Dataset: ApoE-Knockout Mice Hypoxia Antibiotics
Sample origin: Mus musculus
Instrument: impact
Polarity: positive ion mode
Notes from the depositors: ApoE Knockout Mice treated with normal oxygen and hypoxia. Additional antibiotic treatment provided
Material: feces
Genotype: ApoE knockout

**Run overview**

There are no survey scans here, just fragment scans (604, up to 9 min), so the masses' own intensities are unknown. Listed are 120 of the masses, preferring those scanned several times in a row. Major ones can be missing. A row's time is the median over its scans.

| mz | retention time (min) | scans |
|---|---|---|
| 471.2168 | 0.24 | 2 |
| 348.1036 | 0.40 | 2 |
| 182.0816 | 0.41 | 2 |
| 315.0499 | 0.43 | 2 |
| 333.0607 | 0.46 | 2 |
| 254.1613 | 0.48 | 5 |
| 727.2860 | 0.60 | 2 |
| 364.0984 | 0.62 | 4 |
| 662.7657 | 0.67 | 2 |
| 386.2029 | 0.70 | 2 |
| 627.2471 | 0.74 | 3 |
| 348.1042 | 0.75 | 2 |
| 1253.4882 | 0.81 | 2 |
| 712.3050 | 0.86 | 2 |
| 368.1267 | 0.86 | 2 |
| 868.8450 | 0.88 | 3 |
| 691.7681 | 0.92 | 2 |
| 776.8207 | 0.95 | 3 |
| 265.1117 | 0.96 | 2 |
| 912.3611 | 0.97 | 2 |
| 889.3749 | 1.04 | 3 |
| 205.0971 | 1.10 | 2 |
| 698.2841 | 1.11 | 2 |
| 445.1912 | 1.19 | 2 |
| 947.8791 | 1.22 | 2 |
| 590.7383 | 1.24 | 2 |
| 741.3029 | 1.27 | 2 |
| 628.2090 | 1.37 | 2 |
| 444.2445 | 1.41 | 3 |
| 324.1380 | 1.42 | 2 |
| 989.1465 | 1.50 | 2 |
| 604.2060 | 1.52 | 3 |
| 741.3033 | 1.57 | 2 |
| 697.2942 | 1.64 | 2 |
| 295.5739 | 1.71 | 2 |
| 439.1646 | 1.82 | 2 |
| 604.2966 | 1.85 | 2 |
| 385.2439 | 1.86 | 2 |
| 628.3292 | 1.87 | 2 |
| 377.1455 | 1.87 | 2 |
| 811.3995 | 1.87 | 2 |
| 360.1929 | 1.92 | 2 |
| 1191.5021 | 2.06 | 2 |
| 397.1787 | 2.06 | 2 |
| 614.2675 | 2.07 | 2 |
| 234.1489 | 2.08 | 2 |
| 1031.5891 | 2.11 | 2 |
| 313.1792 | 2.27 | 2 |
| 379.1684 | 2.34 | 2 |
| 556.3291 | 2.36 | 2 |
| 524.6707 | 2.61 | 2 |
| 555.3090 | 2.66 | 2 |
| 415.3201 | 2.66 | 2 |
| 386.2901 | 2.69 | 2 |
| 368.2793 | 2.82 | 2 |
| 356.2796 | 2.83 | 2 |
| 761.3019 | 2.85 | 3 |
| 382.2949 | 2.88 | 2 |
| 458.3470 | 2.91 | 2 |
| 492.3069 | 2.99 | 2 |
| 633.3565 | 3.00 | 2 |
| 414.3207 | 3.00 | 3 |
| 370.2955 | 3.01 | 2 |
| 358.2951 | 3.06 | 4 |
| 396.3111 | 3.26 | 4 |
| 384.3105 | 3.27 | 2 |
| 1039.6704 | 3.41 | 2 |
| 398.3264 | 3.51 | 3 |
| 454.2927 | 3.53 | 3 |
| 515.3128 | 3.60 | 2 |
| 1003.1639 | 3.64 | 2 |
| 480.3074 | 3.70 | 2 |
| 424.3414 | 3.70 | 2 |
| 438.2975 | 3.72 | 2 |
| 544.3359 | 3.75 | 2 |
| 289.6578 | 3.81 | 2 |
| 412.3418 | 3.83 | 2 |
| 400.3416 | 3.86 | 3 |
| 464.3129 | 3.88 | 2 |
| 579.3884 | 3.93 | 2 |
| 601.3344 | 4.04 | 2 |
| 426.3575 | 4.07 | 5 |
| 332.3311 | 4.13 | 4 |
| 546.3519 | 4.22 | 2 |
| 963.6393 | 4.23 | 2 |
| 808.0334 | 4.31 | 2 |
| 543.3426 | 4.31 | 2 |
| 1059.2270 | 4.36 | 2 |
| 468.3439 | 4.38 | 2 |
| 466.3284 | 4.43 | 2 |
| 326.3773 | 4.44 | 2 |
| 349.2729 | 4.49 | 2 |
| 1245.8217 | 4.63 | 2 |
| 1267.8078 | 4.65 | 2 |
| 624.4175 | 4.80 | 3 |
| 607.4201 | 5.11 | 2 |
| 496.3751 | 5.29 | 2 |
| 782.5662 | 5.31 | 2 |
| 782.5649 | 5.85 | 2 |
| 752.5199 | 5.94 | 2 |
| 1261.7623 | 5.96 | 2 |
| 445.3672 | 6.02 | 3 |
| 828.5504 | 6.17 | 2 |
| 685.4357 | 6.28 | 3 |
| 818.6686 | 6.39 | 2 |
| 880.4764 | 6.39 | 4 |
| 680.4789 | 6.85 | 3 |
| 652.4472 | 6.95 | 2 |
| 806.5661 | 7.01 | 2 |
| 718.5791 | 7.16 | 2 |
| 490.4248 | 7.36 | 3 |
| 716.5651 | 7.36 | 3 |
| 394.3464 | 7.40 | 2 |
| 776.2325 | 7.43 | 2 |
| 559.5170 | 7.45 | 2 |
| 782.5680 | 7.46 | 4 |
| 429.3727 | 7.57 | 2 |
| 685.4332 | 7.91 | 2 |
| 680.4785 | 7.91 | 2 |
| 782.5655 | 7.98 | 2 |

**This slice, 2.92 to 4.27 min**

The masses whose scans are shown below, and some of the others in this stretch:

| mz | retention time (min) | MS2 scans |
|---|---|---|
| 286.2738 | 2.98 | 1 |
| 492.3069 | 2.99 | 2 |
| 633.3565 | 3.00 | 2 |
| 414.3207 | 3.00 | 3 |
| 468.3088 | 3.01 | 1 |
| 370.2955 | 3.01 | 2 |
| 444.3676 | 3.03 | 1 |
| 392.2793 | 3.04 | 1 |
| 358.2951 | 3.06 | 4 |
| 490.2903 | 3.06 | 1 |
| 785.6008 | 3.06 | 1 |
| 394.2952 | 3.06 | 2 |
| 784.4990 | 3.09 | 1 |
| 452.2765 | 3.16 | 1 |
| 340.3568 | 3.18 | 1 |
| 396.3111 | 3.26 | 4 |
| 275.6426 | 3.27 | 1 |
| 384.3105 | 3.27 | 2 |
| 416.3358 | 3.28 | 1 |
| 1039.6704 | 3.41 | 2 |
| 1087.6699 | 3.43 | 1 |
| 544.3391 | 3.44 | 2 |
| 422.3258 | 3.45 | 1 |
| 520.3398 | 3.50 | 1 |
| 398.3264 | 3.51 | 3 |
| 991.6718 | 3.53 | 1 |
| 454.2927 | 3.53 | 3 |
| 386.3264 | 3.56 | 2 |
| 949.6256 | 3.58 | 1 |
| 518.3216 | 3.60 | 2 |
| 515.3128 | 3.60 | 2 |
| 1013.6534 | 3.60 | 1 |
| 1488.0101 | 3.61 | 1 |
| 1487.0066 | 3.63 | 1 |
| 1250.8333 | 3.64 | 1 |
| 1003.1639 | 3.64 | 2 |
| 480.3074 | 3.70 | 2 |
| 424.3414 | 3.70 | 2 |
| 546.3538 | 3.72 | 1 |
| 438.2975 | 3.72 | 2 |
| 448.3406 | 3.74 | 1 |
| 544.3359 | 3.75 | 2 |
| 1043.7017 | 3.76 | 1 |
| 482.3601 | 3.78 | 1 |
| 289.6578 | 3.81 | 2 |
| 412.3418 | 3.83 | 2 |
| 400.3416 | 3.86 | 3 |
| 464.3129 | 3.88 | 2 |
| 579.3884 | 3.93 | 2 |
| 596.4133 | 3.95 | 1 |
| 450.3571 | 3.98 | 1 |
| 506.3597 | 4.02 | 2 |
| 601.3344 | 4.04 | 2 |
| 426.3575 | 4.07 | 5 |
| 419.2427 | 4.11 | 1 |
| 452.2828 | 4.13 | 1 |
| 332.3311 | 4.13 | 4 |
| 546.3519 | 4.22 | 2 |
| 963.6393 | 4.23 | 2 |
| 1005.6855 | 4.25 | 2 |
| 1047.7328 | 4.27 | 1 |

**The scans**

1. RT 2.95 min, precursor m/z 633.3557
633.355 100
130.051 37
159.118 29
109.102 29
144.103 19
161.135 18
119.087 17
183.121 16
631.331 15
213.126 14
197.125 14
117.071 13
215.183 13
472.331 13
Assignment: Unassigned.

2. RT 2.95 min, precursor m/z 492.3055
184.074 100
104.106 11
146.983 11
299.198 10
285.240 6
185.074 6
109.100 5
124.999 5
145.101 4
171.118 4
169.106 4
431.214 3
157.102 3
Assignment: Likely the lipid LPC 16:2 (C24H46NO7P, [M+H]+).
Peak formulas, by exact mass:
- 104.106: C5H14NO+
- 109.100: C8H13+
- 124.999: C2H6O4P+
- 145.101: C11H13+
- 146.983: C4H4O4P+
- 184.074: C5H15NO4P+
- 299.198: C13H32O5P+

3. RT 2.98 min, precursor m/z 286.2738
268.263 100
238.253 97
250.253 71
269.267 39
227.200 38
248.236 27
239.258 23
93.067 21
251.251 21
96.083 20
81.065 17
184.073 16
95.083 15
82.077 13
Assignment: C17H36NO2+; most likely C17H35NO2 as [M+H]+. No structure assigned.
Peak formulas, by exact mass:
- 227.200: C14H27O2+
- 238.253: C16H32N+
- 250.253: C17H32N+
- 268.263: C17H34NO+

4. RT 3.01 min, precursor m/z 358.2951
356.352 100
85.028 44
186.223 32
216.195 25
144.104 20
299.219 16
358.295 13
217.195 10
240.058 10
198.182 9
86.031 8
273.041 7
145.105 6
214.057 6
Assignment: Tentative composition C20H40NO4+. A better scan would help confirm this.

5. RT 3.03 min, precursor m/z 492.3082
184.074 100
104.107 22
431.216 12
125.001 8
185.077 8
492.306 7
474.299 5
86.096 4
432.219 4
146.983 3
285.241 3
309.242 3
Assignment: A weak lead: LPC 16:2, C24H46NO7P, [M+H]+.
Peak formulas, by exact mass:
- 104.107: C5H14NO+
- 184.074: C5H15NO4P+
- 474.299: C24H45NO6P+
- 492.306: precursor

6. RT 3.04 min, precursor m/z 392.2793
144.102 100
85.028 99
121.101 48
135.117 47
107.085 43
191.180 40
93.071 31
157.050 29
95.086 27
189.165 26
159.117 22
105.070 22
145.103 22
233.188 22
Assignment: A weak lead: CAR 16:3;O, C23H39NO5, [M+H-H2O]+.
Peak formulas, by exact mass:
- 85.028: C4H5O2+
- 95.086: C7H11+
- 105.070: C8H9+
- 107.085: C8H11+
- 121.101: C9H13+
- 135.117: C10H15+
- 144.102: C7H14NO2+
- 157.050: C7H9O4+
- 159.117: C12H15+
- 233.188: C16H25O+

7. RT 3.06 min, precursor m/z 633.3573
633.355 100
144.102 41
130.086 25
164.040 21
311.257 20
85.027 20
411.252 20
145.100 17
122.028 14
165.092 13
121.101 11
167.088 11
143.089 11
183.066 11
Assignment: Fragments with one fitting formula: 144.102 C7H14NO2+, 130.086 C6H12NO2+, 121.101 C9H13+.

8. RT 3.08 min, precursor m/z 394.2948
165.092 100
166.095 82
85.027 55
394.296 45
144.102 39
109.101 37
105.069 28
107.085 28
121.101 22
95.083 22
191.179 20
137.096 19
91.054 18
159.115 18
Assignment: Tentative composition C23H40NO4+.
Peak formulas, by exact mass:
- 85.027: C4H5O2+
- 91.054: C7H7+
- 105.069: C8H9+
- 107.085: C8H11+
- 109.101: C8H13+
- 121.101: C9H13+
- 137.096: C9H13O+
- 144.102: C7H14NO2+
- 191.179: C14H23+
- 394.296: precursor

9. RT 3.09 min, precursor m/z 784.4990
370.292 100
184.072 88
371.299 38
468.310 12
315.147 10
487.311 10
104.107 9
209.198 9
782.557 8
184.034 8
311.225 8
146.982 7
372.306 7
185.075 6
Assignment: Fragments with one fitting formula: 104.107 C5H14NO+.

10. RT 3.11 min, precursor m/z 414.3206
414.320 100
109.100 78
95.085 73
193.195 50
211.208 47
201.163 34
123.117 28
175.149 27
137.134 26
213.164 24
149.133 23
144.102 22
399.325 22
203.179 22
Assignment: Tentative composition C23H44NO5+.
Peak formulas, by exact mass:
- 95.085: C7H11+
- 109.100: C8H13+
- 123.117: C9H15+
- 144.102: C7H14NO2+
- 149.133: C11H17+
- 193.195: C14H25+
- 201.163: C15H21+
- 203.179: C15H23+
- 213.164: C16H21+
- 414.320: precursor

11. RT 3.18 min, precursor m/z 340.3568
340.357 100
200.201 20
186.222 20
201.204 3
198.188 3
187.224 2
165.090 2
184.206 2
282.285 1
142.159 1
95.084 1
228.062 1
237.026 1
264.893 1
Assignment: Tentative composition C22H46NO+. A better scan would help confirm this.
Peak formulas, by exact mass:
- 142.159: C9H20N+
- 184.206: C12H26N+
- 186.222: C12H28N+
- 200.201: C12H26NO+
- 340.357: precursor

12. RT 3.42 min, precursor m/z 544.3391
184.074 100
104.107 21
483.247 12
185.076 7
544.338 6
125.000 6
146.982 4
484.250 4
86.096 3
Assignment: Likely the lipid LPC 20:4 (C28H50NO7P, [M+H]+).
Peak formulas, by exact mass:
- 104.107: C5H14NO+
- 125.000: C2H6O4P+
- 184.074: C5H15NO4P+
- 544.338: precursor

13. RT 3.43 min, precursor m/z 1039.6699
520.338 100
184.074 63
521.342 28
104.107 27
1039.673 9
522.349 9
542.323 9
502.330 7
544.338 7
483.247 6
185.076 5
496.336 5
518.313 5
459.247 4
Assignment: Tentative composition C52H101N2O14P2+. Some main peaks are unassigned, so the spectrum may be mixed.

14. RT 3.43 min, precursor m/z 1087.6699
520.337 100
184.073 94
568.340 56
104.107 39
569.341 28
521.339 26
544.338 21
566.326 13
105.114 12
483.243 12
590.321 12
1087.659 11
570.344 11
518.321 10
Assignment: Appears at about the same time as scan 12, and the two masses fit one molecule, C28H50NO7P, as [M+H]+ there and [2M+H]+ here. The ion is then C56H101N2O14P2+.

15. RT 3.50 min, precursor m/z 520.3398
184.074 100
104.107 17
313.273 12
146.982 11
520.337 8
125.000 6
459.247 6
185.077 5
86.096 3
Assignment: Ion formula C26H51NO7P+; adduct and structure open. A better scan would help confirm this.

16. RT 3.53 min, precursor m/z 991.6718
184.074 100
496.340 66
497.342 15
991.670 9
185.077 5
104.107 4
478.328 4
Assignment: Ion formula C48H101N2O14P2+; adduct and structure open.

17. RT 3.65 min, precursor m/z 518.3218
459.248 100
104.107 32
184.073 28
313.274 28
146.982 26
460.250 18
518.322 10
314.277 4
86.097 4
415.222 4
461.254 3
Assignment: C24H50NO7P, [M+Na]+: LPC 16:0 or an isomer (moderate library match). The spectrum gives chain length, not branching or attachment site. Class: lysophosphatidylcholine.
Peak formulas, by exact mass:
- 86.097: C5H12N+
- 104.107: C5H14NO+
- 146.982: C2H5NaO4P+
- 313.274: C19H37O3+
- 415.222: C19H37NaO6P+
- 459.248: C21H41NaO7P+
- 518.322: precursor

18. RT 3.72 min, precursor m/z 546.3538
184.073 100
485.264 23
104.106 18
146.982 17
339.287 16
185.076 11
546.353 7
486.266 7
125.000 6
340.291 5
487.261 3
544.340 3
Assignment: Likely the lipid LPC 20:3 (C28H52NO7P, [M+H]+). A better scan would help confirm this.
Peak formulas, by exact mass:
- 104.106: C5H14NO+
- 125.000: C2H6O4P+
- 184.073: C5H15NO4P+
- 339.287: C21H39O3+
- 546.353: precursor

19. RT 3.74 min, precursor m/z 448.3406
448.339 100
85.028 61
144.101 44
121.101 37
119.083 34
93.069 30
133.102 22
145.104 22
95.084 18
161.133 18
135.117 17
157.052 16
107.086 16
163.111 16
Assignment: Ion formula C27H46NO4+; adduct and structure open.
Peak formulas, by exact mass:
- 85.028: C4H5O2+
- 93.069: C7H9+
- 107.086: C8H11+
- 121.101: C9H13+
- 133.102: C10H13+
- 135.117: C10H15+
- 144.101: C7H14NO2+
- 157.052: C10H7NO+•
- 163.111: C11H15O+
- 448.339: precursor

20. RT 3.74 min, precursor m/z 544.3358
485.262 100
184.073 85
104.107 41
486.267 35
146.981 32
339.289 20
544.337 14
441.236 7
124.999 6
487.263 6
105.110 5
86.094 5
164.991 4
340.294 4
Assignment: C26H52NNaO7P+; most likely C26H52NO7P as [M+Na]+. No structure assigned. Class: Glycerophospholipids.
Peak formulas, by exact mass:
- 104.107: C5H14NO+
- 146.981: C2H5NaO4P+
- 164.991: C2H7NaO5P+
- 339.289: C21H39O3+
- 441.236: C21H39NaO6P+
- 485.262: C23H43NaO7P+
- 544.337: precursor

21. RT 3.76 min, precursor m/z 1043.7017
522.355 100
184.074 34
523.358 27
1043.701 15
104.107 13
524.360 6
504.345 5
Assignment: Elutes with scan 20, and the two masses fit one molecule, C26H52NO7P, as [M+Na]+ there and [2M+H]+ here. The ion is then C52H105N2O14P2+.

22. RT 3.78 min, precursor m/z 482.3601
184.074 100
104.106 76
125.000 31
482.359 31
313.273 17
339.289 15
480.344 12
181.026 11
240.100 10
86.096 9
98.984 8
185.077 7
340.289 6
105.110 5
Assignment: Likely the lipid LPC O-16:0 (C24H52NO6P, [M+H]+).
Peak formulas, by exact mass:
- 86.096: C5H12N+
- 98.984: H4O4P+
- 104.106: C5H14NO+
- 125.000: C2H6O4P+
- 181.026: C5H10O5P+
- 313.273: C19H37O3+
- 339.289: C21H39O3+
- 482.359: precursor

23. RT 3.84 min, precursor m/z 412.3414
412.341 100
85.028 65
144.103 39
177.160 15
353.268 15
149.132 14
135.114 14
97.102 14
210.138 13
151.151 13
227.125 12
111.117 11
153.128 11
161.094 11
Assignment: Lipid: CAR 17:1 (C24H45NO4, [M+H]+). Double-bond position and branching are not determined.
Peak formulas, by exact mass:
- 85.028: C4H5O2+
- 97.102: C7H13+
- 111.117: C8H15+
- 149.132: C11H17+
- 353.268: C21H37O4+
- 412.341: precursor

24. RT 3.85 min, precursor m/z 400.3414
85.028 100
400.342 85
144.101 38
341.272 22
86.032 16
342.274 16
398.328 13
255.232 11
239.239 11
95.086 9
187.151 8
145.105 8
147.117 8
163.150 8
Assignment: Ion formula C23H46NO4+; adduct and structure open. Class: Fatty Acyls.
Peak formulas, by exact mass:
- 85.028: C4H5O2+
- 95.086: C7H11+
- 144.101: C7H14NO2+
- 147.117: C11H15+
- 255.232: C16H31O2+
- 400.342: precursor

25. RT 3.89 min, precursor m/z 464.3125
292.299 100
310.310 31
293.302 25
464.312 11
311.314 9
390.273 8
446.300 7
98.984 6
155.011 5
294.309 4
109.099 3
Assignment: C23H47NO6P+; most likely C23H46NO6P as [M+H]+. No structure assigned. Class: Glycerophospholipids.
Candidates for C23H46NO6P [M+H]+, with the chance of each:
- CCCCCC=CCC=CCCCCCCCCNCCOP(=O)(O)OCC(O)CO (in silico), p=0.14
- other, p=0.86
Peak formulas, by exact mass:
- 98.984: H4O4P+
- 292.299: C20H38N+
- 310.310: C20H40NO+
- 446.300: C23H45NO5P+
- 464.312: precursor

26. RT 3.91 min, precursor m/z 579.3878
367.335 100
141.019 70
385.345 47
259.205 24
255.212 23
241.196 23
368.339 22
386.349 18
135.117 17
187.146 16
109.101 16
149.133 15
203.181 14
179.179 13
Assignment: Ion formula C33H55O8+; adduct and structure open. Class: Steroids and steroid derivatives.
Peak formulas, by exact mass:
- 109.101: C8H13+
- 135.117: C10H15+
- 179.179: C13H23+
- 241.196: C18H25+
- 259.205: C18H27O+
- 367.335: C27H43+
- 385.345: C27H45O+

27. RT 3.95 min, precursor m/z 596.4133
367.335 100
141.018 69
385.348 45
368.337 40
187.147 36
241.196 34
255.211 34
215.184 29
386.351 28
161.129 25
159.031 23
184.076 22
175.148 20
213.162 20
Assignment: Tentative composition C33H58NO8+.
Peak formulas, by exact mass:
- 141.018: C6H5O4+
- 159.031: C9H5NO2+•
- 175.148: C13H19+
- 184.076: C12H10NO+
- 187.147: C14H19+
- 213.162: C16H21+
- 255.211: C19H27+
- 367.335: C27H43+
- 385.348: C27H45O+

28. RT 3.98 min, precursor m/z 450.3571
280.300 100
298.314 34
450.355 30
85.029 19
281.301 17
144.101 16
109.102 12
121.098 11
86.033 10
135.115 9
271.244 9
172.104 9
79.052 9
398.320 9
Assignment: Tentative composition C27H48NO4+.
Peak formulas, by exact mass:
- 85.029: C4H5O2+
- 109.102: C8H13+
- 144.101: C7H14NO2+
- 280.300: C19H38N+
- 450.355: precursor

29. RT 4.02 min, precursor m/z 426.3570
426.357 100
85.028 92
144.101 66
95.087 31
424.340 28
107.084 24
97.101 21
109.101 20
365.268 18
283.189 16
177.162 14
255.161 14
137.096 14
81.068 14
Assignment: CAR 18:1, C25H47NO4, [M+H]+; acylcarnitine by its class-specific fragments.
Peak formulas, by exact mass:
- 85.028: C4H5O2+
- 97.101: C7H13+
- 109.101: C8H13+
- 137.096: C9H13O+
- 144.101: C7H14NO2+
- 283.189: C16H27O4+
- 426.357: precursor

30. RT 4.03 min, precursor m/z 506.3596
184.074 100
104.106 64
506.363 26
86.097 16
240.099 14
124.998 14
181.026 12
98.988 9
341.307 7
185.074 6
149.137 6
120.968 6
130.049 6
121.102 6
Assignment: Likely the lipid LPC O-18:2 (C26H52NO6P, [M+H]+). A better scan would help confirm this.
Peak formulas, by exact mass:
- 86.097: C5H12N+
- 120.968: C2H2O4P+
- 121.102: C9H13+
- 130.049: C5H8NO3+
- 181.026: C5H10O5P+
- 184.074: C5H15NO4P+
- 240.099: C8H19NO5P+
- 506.363: precursor

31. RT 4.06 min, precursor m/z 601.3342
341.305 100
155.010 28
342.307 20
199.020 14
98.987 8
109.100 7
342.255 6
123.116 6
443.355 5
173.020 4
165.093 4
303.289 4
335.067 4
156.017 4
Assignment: Likely the lipid LPI 18:0 (C27H53O12P, [M+H]+). A better scan would help confirm this.
Peak formulas, by exact mass:
- 109.100: C8H13+
- 123.116: C9H15+
- 155.010: C3H8O5P+
- 303.289: C18H39O3+
- 341.305: C21H41O3+

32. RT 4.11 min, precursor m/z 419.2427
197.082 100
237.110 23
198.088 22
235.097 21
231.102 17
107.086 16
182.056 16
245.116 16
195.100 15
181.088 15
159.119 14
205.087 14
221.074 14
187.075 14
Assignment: Ion formula C24H35O6+; adduct and structure open. A better scan would help confirm this.

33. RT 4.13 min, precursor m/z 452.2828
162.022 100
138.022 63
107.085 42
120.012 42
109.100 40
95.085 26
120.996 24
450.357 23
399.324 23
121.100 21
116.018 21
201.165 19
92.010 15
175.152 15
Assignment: Tentative composition C25H42NO4S+. A better scan would help confirm this.
Peak formulas, by exact mass:
- 95.085: C7H11+
- 107.085: C8H11+
- 109.100: C8H13+
- 120.012: C3H6NO2S+
- 121.100: C9H13+
- 138.022: C3H8NO3S+
- 162.022: C5H8NO3S+
- 175.152: C10H23S+

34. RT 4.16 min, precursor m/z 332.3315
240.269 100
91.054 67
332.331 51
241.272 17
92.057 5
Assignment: [M]+ of C23H42N: Benzyl-dimethyl-tetradecylammonium, CCCCCCCCCCCCCC[N+](C)(C)Cc1ccccc1, or an isomer much like it. Class: Benzene and substituted derivatives.
Peak formulas, by exact mass:
- 91.054: C7H7+
- 240.269: C16H34N+
- 332.331: precursor

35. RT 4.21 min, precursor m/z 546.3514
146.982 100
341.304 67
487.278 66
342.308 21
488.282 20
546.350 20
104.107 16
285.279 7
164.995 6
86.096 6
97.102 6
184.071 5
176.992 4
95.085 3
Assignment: Level 3: C26H54NO7P | [M+Na]+ | LPC 18:0 or isomer. Compound class: lysophosphatidylcholine.
Peak formulas, by exact mass:
- 95.085: C7H11+
- 104.107: C5H14NO+
- 146.982: C2H5NaO4P+
- 176.992: C3H7NaO5P+
- 341.304: C21H41O3+
- 487.278: C23H45NaO7P+
- 546.350: precursor

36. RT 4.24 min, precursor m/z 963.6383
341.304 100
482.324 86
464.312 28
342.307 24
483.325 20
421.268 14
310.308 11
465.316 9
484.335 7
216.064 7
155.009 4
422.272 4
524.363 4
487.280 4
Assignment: Ion formula C46H97N2O14P2+; adduct and structure open. Class: Glycerophospholipids.
Peak formulas, by exact mass:
- 216.064: C12H10NO3+
- 341.304: C21H41O3+
- 464.312: C23H47NO6P+

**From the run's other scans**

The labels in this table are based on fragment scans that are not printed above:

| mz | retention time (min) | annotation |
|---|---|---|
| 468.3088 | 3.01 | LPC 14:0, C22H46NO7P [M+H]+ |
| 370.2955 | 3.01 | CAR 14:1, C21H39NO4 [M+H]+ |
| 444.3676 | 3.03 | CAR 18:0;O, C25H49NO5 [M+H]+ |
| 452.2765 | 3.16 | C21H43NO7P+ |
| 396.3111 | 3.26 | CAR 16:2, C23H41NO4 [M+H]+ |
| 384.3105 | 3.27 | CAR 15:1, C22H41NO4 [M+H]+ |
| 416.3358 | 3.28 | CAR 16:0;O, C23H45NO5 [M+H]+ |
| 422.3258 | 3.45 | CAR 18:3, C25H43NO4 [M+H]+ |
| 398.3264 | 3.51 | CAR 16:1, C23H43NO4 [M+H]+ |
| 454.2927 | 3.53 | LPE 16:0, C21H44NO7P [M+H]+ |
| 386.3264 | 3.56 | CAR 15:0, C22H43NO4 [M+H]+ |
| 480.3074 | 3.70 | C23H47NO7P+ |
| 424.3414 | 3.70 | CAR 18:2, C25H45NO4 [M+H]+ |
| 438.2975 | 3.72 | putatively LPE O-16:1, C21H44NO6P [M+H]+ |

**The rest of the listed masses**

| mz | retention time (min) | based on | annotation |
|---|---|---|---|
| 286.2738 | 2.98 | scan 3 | probably C17H35NO2 [M+H]+ |
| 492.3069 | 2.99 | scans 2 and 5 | likely LPC 16:2, C24H46NO7P [M+H]+ |
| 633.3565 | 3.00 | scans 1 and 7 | unassigned |
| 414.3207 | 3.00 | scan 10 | tentatively C23H44NO5+ |
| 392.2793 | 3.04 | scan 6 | tentatively CAR 16:3;O, C23H39NO5 [M+H-H2O]+ |
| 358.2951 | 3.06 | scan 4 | tentatively C20H40NO4+ |
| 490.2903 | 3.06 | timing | probably [M+Na]+ of the molecule that gives 468.3088 (LPC 14:0) |
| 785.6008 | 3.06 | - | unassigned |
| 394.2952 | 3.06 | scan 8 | tentatively C23H40NO4+ |
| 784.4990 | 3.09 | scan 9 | unassigned |
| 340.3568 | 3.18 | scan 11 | tentatively C22H46NO+ |
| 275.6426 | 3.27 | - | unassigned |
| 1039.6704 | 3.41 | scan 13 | tentatively C52H101N2O14P2+ (the spectrum may be mixed) |
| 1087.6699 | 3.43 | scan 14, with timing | probably [2M+H]+ of the molecule that gives 544.3391 (likely LPC 20:4) |
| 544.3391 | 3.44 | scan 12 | likely LPC 20:4, C28H50NO7P [M+H]+ |
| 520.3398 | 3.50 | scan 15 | probably C26H51NO7P+ |
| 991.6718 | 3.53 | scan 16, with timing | probably [2M+H]+ of the molecule that gives 518.3216 (tentatively LPC 16:0 or an isomer) |
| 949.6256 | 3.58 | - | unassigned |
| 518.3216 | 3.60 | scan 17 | tentatively LPC 16:0 or an isomer, C24H50NO7P [M+Na]+ |
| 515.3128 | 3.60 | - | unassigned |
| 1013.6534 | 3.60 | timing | probably [2M+Na]+ of the molecule that gives 518.3216 (tentatively LPC 16:0 or an isomer) |
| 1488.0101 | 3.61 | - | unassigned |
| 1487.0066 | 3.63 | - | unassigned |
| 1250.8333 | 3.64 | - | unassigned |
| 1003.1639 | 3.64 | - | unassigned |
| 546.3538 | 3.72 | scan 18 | likely LPC 20:3, C28H52NO7P [M+H]+ |
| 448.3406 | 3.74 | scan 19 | C27H46NO4+ |
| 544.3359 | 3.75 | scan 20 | probably C26H52NO7P [M+Na]+ |
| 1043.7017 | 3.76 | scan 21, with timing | probably [2M+H]+ of the molecule that gives 544.3359 (C26H52NO7P) |
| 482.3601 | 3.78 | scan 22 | likely LPC O-16:0, C24H52NO6P [M+H]+ |
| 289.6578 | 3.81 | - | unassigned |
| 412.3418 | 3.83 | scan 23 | CAR 17:1, C24H45NO4 [M+H]+ |
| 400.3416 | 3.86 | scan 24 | C23H46NO4+ |
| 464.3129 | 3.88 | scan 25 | probably C23H46NO6P [M+H]+ |
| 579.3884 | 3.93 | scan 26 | C33H55O8+ |
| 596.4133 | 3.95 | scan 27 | tentatively C33H58NO8+ |
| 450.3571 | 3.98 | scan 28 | tentatively C27H48NO4+ |
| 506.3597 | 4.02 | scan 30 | likely LPC O-18:2, C26H52NO6P [M+H]+ |
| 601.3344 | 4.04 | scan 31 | likely LPI 18:0, C27H53O12P [M+H]+ |
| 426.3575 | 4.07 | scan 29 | CAR 18:1, C25H47NO4 [M+H]+ |
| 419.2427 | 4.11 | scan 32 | probably C24H35O6+ |
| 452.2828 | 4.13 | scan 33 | tentatively C25H42NO4S+ |
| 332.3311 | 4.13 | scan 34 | Benzyl-dimethyl-tetradecylammonium or an isomer, C23H42N [M]+, usually a lab contaminant |
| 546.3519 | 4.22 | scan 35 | tentatively LPC 18:0 or an isomer, C26H54NO7P [M+Na]+ |
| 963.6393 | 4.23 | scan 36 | C46H97N2O14P2+ |
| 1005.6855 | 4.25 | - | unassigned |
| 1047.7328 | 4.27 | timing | probably [2M+H]+ of the molecule that gives 546.3519 (tentatively LPC 18:0 or an isomer) |

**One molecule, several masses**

- At 3.01 min, 2 masses probably come from one molecule, LPC 14:0 (C22H46NO7P): 468.3088 [M+H]+ and 490.2903 [M+Na]+.
- At 3.44 min, 2 masses probably come from one molecule, likely LPC 20:4 (C28H50NO7P): 544.3391 [M+H]+ and 1087.6699 [2M+H]+.
- At 3.60 min, 3 masses probably come from one molecule, tentatively LPC 16:0 or an isomer (C24H50NO7P): 518.3216 [M+Na]+, 991.6718 [2M+H]+ and 1013.6534 [2M+Na]+.
- At 3.75 min, 2 masses probably come from one molecule, C26H52NO7P: 544.3359 [M+Na]+ and 1043.7017 [2M+H]+.
- At 4.22 min, 2 masses probably come from one molecule, tentatively LPC 18:0 or an isomer (C26H54NO7P): 546.3519 [M+Na]+ and 1047.7328 [2M+H]+.